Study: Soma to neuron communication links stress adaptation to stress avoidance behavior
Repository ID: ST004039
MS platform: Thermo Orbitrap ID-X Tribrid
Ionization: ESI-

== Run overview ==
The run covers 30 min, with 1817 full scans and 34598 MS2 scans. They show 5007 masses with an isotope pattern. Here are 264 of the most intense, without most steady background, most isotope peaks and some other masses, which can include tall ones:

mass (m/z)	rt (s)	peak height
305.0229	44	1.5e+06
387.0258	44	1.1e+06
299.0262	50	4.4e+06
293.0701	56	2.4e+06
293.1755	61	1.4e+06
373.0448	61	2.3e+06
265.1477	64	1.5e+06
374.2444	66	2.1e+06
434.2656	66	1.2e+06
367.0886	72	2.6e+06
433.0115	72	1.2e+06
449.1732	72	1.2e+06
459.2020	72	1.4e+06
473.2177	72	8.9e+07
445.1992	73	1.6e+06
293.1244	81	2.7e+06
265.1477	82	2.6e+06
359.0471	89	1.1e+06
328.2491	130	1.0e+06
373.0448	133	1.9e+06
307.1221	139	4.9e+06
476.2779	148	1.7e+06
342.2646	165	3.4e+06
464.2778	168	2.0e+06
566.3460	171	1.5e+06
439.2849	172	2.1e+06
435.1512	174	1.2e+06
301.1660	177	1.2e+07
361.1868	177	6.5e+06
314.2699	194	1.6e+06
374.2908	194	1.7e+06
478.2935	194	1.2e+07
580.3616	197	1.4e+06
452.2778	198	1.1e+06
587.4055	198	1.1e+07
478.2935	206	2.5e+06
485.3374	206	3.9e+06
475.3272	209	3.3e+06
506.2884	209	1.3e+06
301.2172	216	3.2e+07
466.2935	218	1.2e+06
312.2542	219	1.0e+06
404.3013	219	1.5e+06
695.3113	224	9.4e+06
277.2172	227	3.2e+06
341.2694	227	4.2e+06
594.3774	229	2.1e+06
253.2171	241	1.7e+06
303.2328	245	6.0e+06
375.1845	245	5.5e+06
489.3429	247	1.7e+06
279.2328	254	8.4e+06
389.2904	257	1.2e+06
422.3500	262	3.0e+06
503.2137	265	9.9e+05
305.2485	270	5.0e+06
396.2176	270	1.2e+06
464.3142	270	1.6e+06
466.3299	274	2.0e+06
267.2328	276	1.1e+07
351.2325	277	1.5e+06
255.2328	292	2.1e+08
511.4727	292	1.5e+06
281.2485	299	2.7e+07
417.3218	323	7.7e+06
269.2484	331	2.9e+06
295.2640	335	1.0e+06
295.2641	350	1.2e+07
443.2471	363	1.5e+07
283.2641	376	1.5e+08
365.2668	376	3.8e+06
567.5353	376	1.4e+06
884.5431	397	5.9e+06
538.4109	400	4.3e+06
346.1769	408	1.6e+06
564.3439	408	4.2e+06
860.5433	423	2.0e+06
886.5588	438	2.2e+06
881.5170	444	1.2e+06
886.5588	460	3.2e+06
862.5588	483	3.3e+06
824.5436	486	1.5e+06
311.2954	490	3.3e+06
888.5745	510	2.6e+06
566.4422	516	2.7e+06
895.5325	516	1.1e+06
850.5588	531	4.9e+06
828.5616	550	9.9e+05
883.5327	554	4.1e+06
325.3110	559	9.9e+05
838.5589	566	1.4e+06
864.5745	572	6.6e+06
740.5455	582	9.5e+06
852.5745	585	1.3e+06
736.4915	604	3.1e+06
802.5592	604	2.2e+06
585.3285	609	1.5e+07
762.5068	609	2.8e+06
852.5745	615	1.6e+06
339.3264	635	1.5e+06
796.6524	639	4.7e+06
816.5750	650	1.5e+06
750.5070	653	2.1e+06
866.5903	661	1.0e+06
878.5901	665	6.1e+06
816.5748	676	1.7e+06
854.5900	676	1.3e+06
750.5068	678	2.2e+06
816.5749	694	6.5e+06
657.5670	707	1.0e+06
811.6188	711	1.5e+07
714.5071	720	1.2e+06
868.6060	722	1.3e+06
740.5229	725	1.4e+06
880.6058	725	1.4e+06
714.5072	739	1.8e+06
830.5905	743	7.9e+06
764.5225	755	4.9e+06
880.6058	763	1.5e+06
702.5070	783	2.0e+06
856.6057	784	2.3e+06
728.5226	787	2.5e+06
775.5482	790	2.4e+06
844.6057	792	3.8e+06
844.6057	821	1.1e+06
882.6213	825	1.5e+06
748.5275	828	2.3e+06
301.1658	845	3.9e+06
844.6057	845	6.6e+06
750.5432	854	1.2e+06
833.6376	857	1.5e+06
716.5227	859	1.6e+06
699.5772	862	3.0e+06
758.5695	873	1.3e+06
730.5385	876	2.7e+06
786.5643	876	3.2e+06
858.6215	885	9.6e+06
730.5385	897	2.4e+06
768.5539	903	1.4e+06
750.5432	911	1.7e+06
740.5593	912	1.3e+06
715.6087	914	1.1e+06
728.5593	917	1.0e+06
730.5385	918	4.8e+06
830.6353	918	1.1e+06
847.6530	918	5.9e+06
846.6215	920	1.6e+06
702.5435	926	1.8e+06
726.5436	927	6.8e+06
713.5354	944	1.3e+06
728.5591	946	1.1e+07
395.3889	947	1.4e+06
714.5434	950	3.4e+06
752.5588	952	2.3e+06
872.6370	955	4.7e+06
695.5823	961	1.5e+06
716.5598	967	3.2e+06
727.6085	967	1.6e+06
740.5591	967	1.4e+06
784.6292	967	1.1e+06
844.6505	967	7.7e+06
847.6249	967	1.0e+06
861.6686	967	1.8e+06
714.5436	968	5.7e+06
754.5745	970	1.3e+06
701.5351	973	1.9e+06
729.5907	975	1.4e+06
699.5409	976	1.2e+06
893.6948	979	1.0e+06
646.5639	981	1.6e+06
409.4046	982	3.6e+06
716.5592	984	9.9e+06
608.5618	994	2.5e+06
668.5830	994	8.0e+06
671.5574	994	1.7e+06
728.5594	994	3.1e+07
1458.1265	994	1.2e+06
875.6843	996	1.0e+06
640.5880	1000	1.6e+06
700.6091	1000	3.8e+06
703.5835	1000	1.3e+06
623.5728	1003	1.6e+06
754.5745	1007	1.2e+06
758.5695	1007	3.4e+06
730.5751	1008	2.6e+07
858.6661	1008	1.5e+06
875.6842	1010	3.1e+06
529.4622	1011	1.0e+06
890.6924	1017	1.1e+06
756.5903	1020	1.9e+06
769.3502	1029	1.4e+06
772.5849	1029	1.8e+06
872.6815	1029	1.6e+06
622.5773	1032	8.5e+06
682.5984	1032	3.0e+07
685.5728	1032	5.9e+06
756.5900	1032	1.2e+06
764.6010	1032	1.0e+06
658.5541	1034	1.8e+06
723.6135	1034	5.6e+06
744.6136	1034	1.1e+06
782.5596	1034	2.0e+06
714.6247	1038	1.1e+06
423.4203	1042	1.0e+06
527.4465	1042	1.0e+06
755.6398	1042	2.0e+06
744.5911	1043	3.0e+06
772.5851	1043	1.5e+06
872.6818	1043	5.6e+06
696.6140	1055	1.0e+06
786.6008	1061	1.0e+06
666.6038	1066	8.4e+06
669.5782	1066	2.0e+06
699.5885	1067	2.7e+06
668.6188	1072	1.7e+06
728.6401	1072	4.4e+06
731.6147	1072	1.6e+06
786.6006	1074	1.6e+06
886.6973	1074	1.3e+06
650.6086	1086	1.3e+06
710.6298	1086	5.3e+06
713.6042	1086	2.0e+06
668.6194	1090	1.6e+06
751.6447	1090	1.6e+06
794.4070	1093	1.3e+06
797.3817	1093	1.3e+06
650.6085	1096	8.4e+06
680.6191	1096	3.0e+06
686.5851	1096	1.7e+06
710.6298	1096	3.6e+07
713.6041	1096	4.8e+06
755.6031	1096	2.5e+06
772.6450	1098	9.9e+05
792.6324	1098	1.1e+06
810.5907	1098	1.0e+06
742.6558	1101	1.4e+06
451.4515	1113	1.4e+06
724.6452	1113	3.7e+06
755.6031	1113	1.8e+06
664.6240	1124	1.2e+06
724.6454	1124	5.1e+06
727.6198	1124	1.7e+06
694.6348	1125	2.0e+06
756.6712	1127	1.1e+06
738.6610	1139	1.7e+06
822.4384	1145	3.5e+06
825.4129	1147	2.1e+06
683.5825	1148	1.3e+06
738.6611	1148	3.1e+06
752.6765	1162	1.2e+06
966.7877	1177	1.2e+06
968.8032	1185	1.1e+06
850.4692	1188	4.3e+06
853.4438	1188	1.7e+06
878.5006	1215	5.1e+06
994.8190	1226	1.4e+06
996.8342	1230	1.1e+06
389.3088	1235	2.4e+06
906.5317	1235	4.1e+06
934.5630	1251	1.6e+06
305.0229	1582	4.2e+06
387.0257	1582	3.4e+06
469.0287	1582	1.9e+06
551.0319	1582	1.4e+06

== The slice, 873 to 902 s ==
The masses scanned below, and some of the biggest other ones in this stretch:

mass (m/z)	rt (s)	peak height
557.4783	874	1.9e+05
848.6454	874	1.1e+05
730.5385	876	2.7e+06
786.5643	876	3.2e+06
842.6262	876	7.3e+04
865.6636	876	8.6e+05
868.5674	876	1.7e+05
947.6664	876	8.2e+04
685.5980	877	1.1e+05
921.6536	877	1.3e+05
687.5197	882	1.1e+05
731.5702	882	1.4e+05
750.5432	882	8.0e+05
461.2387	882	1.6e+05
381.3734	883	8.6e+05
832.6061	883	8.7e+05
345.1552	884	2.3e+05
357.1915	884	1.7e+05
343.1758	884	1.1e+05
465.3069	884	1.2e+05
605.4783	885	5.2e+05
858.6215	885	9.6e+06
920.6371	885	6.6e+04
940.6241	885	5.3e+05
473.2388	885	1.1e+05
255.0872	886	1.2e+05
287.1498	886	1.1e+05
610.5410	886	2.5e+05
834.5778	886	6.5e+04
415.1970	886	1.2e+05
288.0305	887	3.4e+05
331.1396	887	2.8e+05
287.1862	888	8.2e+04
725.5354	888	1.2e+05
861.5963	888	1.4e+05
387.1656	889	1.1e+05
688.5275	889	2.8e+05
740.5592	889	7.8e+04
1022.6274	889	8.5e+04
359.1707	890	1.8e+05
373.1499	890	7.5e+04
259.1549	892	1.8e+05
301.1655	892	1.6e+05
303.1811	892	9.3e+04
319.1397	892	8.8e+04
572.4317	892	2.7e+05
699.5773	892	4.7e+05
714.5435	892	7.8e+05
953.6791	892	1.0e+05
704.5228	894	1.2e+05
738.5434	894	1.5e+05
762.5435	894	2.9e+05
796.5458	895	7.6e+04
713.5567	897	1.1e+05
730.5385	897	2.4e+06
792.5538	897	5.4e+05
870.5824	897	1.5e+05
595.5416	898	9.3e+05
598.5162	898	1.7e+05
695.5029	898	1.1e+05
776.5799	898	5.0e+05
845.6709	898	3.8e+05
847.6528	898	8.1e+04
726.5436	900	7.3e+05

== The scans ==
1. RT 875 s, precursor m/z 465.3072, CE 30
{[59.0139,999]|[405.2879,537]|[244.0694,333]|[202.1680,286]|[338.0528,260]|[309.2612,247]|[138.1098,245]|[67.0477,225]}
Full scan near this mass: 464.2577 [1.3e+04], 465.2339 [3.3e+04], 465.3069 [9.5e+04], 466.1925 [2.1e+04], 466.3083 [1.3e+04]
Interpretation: Neutral losses: C2H4O2 to 405.2879.

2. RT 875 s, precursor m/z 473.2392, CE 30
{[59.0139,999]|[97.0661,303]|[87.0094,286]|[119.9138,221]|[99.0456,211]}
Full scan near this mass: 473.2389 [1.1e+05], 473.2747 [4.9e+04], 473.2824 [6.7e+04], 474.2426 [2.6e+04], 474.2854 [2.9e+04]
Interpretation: Best ion formula, uncertain: C23H37O10-. Another ion of the same compound would help confirm this. (p = 0.62) The spectrum may be mixed.
Assigned peaks:
  59.0139 = C2H3O2-
  87.0094 = C3H3O3-
  97.0661 = C6H9O-
  99.0456 = C5H7O2-

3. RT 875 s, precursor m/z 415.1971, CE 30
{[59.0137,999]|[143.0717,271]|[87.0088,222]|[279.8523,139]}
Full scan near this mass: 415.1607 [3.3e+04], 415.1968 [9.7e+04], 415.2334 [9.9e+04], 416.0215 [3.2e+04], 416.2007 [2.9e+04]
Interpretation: Best ion formula, uncertain: C20H31O9-. (p = 0.71) The spectrum may be mixed.
Assigned peaks:
  59.0137 = C2H3O2-
  87.0088 = C3H3O3-
  143.0717 = C7H11O3-

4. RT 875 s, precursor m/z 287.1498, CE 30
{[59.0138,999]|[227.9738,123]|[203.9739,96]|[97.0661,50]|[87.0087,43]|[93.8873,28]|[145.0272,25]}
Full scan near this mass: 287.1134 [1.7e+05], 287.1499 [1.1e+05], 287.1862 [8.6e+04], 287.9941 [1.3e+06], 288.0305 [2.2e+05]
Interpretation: Best ion formula, uncertain: C14H23O6-. (p = 0.57) The spectrum may be mixed.
Assigned peaks:
  59.0138 = C2H3O2-
  87.0087 = C3H3O3-
  97.0661 = C6H9O-

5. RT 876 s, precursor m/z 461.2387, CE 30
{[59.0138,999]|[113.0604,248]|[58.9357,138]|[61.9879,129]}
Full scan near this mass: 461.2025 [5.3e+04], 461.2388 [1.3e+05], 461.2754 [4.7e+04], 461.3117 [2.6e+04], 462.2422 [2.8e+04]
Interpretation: Best ion formula, uncertain: C22H37O10-. (p = 0.89).
Assigned peaks:
  59.0138 = C2H3O2-
  113.0604 = C6H9O2-

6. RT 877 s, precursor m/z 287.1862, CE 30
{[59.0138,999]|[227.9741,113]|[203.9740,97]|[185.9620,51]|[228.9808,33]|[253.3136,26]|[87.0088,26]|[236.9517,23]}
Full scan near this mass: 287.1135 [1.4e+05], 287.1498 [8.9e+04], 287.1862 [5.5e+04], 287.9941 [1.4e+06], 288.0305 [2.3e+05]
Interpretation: Best ion formula, uncertain: C15H27O5-. Another ion of the same compound would help confirm this. (p = 0.84) The spectrum may be mixed.
Assigned peaks:
  59.0138 = C2H3O2-

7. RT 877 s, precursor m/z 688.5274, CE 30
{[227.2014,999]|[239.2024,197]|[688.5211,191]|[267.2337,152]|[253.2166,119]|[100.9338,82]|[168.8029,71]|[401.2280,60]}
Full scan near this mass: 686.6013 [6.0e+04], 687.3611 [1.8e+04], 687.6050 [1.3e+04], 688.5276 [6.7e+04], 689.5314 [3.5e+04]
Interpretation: C38H75NO7P-; most likely C38H76NO7P as [M-H]-. No structure assigned. (p = 0.97). Likely class: Glycerophospholipids.
Assigned peaks:
  227.2014 = C14H27O2-
  239.2024 = C15H27O2-
  253.2166 = C16H29O2-
  267.2337 = C17H31O2-
  688.5211 = C38H75NO7P- precursor

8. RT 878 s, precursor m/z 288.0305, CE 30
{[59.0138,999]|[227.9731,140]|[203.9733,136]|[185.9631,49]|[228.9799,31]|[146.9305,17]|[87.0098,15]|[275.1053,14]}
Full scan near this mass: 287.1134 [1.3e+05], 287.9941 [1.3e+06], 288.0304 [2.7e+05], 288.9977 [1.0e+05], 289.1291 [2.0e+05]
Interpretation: Ranked ion formulas (unconfirmed): C11H12Cl2N3O2-, score 0.65. The first would be C11H13Cl2N3O2 as [M-H]-. Assuming C11H12Cl2N3O2-: peaks explained: 227.9731 C8H4Cl2N3O-, 203.9733 C6H4Cl2N3O-, 185.9631 C6H2Cl2N3-, 59.0138 C2H3O2-. The spectrum may be mixed.

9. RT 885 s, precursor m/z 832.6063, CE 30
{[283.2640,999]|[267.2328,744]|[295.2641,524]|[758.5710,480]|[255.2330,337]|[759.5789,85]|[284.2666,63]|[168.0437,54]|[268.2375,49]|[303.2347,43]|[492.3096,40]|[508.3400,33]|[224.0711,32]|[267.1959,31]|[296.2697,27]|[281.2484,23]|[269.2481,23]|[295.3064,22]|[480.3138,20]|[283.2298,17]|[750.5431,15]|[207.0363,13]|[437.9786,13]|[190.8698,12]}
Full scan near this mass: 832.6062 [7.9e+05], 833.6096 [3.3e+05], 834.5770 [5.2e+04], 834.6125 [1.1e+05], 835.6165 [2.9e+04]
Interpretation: Fragments are those of a phosphatidylcholine. Mass fits PC 35:1, C43H84NO8P, as [M+CH3COO]-. Only the total of carbons and double bonds is known.
Assigned peaks:
  168.0437 = C4H11NO4P-
  255.2330 = C16H31O2-
  267.2328 = C17H31O2-
  283.2640 = C18H35O2-
  295.2641 = C19H35O2-
  492.3096 = C24H47NO7P-
  758.5710 = C42H81NO8P-

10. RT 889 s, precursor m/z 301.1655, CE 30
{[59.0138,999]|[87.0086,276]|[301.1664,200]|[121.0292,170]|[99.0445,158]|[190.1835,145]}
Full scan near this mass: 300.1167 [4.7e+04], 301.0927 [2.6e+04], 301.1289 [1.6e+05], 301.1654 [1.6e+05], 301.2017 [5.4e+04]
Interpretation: The ion is C15H25O6-. (p = 0.99).
Assigned peaks:
  59.0138 = C2H3O2-
  87.0086 = C3H3O3-
  99.0445 = C5H7O2-
  121.0292 = C7H5O2-
  301.1664 = C15H25O6- precursor

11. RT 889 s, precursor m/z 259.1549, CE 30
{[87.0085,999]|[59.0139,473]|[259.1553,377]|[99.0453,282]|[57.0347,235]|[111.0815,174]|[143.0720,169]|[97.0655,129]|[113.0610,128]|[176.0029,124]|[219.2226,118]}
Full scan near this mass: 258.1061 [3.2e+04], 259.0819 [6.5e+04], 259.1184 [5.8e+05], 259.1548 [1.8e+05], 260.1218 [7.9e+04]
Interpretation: The ion is C13H23O5-. (p = 1.00).
Assigned peaks:
  57.0347 = C3H5O-
  59.0139 = C2H3O2-
  87.0085 = C3H3O3-
  97.0655 = C6H9O-
  99.0453 = C5H7O2-
  111.0815 = C7H11O-
  113.0610 = C6H9O2-
  143.0720 = C7H11O3-
  259.1553 = C13H23O5- precursor

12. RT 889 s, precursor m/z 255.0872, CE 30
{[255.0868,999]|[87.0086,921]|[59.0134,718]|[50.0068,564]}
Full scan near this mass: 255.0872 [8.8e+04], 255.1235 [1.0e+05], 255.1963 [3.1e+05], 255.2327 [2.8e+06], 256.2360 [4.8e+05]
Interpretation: The ion is C12H15O6-. (p = 0.98).
Assigned peaks:
  59.0134 = C2H3O2-
  87.0086 = C3H3O3-
  255.0868 = C12H15O6- precursor

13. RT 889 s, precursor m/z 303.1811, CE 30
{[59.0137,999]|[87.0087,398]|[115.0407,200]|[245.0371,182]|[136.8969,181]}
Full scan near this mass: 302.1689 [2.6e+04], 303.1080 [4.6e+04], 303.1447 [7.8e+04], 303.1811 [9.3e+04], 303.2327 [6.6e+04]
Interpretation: The ion is C15H27O6-. (p = 0.99).
Assigned peaks:
  59.0137 = C2H3O2-
  87.0087 = C3H3O3-
  115.0407 = C5H7O3-

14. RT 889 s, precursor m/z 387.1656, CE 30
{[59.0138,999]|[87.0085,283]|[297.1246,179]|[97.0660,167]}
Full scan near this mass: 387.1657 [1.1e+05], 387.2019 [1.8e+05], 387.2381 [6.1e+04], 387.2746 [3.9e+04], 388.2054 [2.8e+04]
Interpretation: The ion is C18H27O9-. (p = 0.98).
Assigned peaks:
  59.0138 = C2H3O2-
  87.0085 = C3H3O3-
  97.0660 = C6H9O-

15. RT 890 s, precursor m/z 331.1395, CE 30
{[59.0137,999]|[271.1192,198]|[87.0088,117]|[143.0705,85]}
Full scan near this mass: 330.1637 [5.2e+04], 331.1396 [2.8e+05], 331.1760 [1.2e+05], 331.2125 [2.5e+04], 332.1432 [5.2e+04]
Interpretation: The ion is C15H23O8-. (p = 0.99).
Assigned peaks:
  59.0137 = C2H3O2-
  87.0088 = C3H3O3-
  143.0705 = C7H11O3-
  271.1192 = C13H19O6-

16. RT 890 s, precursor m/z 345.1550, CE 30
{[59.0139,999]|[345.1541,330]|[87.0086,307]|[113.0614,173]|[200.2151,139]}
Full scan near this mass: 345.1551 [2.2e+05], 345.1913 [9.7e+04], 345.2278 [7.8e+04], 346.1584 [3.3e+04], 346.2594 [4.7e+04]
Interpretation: The ion is C16H25O8-. (p = 0.97).
Assigned peaks:
  59.0139 = C2H3O2-
  87.0086 = C3H3O3-
  113.0614 = C6H9O2-
  345.1541 = C16H25O8- precursor

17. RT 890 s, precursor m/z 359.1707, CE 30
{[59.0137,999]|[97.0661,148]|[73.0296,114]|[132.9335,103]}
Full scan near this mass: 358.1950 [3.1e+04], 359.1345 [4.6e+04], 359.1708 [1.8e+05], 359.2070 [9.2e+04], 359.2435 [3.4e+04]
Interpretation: The ion is C17H27O8-. (p = 0.94).
Assigned peaks:
  59.0137 = C2H3O2-
  73.0296 = C3H5O2-
  97.0661 = C6H9O-

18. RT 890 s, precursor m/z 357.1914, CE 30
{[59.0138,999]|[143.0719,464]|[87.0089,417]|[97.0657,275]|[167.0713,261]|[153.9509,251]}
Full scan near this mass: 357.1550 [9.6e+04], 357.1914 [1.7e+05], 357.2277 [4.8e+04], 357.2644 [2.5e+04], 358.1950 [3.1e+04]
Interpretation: The ion is C18H29O7-. (p = 0.99).
Assigned peaks:
  59.0138 = C2H3O2-
  87.0089 = C3H3O3-
  97.0657 = C6H9O-
  143.0719 = C7H11O3-
  167.0713 = C9H11O3-

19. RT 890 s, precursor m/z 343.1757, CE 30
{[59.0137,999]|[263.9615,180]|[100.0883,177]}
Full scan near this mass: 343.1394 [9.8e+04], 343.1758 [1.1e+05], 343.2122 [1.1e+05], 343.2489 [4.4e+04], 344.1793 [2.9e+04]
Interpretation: The ion is C17H27O7-. (p = 0.92).
Assigned peaks:
  59.0137 = C2H3O2-

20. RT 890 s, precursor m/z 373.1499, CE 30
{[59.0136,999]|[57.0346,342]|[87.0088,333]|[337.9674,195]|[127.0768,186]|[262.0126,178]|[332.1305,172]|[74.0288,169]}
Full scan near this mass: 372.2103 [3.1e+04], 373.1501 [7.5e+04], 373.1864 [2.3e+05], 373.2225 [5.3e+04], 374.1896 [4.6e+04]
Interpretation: The ion is C17H25O9-. (p = 0.91).
Assigned peaks:
  57.0346 = C3H5O-
  59.0136 = C2H3O2-
  87.0088 = C3H3O3-
  127.0768 = C7H11O2-

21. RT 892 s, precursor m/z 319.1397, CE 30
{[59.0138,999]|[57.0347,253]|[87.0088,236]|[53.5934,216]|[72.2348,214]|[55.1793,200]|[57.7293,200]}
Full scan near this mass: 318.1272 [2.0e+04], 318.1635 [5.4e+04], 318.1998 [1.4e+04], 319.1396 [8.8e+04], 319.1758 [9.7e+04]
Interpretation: The ion is C14H23O8-. Another ion of the same compound would help confirm this. (p = 0.93) The spectrum may be mixed.
Assigned peaks:
  57.0347 = C3H5O-
  59.0138 = C2H3O2-
  87.0088 = C3H3O3-

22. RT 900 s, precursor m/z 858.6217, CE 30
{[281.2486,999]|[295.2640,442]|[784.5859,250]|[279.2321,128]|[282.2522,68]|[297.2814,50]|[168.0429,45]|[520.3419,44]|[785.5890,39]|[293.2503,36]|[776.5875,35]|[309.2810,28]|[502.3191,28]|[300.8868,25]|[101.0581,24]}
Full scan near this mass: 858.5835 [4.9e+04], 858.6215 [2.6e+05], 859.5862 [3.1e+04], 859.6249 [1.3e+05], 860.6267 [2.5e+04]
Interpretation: Level 3: PC 18:1_19:1 | C45H86NO8P | [M+CH3COO]-. Double-bond positions are not determined.
Assigned peaks:
  168.0429 = C4H11NO4P-
  279.2321 = C18H31O2-
  281.2486 = C18H33O2-
  295.2640 = C19H35O2-
  520.3419 = C26H51NO7P-
  784.5859 = C44H83NO8P-

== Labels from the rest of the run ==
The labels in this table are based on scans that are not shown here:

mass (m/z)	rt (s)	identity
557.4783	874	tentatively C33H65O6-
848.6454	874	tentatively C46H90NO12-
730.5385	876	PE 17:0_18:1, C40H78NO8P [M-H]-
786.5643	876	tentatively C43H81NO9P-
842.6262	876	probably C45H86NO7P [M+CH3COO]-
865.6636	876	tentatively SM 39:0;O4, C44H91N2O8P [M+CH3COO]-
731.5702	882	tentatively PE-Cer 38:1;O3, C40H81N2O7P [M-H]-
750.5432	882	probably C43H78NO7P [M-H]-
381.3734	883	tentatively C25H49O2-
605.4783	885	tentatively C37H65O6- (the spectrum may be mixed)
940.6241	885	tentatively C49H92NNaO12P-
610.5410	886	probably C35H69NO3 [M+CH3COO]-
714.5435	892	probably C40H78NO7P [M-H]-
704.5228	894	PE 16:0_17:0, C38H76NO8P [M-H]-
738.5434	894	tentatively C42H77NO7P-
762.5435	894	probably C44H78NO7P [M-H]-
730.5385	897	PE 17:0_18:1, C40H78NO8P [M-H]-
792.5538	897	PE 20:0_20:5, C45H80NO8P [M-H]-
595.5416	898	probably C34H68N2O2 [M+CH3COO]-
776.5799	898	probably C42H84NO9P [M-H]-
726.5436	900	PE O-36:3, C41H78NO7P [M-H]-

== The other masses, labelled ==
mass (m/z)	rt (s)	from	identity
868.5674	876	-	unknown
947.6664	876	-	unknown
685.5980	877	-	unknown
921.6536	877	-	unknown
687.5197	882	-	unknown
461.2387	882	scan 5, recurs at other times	tentatively C22H37O10- (perhaps background, or a peak's tail)
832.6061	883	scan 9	PC 35:1, C43H84NO8P [M+CH3COO]-
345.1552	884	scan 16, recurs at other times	C16H25O8- (perhaps background, or a peak's tail)
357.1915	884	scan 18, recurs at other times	C18H29O7- (perhaps background, or a peak's tail)
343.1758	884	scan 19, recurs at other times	C17H27O7- (perhaps background, or a peak's tail)
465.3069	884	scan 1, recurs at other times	unknown (perhaps background, or a peak's tail)
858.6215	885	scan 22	PC 18:1_19:1, C45H86NO8P [M+CH3COO]-
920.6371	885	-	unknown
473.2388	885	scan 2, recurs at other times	tentatively C23H37O10- (the spectrum may be mixed) (perhaps background, or a peak's tail)
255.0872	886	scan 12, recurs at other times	C12H15O6- (perhaps background, or a peak's tail)
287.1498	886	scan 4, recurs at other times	tentatively C14H23O6- (the spectrum may be mixed) (perhaps background, or a peak's tail)
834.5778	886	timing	probably [M+Cl]- of the molecule that gives 858.6215 (PC 18:1_19:1)
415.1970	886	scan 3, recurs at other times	tentatively C20H31O9- (the spectrum may be mixed) (perhaps background, or a peak's tail)
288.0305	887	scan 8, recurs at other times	unknown (perhaps background, or a peak's tail)
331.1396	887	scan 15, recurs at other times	C15H23O8- (perhaps background, or a peak's tail)
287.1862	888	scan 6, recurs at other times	tentatively C15H27O5- (the spectrum may be mixed) (perhaps background, or a peak's tail)
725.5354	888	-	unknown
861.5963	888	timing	probably [M+NO3]- of the molecule that gives 858.6215 (PC 18:1_19:1)
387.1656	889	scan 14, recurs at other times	C18H27O9- (perhaps background, or a peak's tail)
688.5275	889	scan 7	probably C38H76NO7P [M-H]-
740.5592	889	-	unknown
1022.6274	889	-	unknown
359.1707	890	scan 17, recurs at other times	C17H27O8- (perhaps background, or a peak's tail)
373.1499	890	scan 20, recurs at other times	C17H25O9- (perhaps background, or a peak's tail)
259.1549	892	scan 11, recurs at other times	C13H23O5- (perhaps background, or a peak's tail)
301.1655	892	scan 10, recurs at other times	C15H25O6- (perhaps background, or a peak's tail)
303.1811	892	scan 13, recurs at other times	C15H27O6- (perhaps background, or a peak's tail)
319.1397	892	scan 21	probably C14H23O8- (the spectrum may be mixed)
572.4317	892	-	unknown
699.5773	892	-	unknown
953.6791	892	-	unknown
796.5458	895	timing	probably [M-H+CH3COONa]- of the molecule that gives 714.5435 (C40H78NO7P)
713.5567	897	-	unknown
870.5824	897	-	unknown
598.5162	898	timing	probably [M+NO3]- of the molecule that gives 595.5416 (C34H68N2O2)
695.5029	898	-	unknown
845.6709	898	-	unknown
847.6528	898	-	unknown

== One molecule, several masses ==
- At 885 s, 3 masses probably come from one molecule, PC 18:1_19:1 (C45H86NO8P): 858.6215 [M+CH3COO]-, 834.5778 [M+Cl]- and 861.5963 [M+NO3]-.
- At 892 s, 2 masses probably come from one molecule, C40H78NO7P: 714.5435 [M-H]- and 796.5458 [M-H+CH3COONa]-.
- At 898 s, 2 masses probably come from one molecule, C34H68N2O2: 595.5416 [M+CH3COO]- and 598.5162 [M+NO3]-.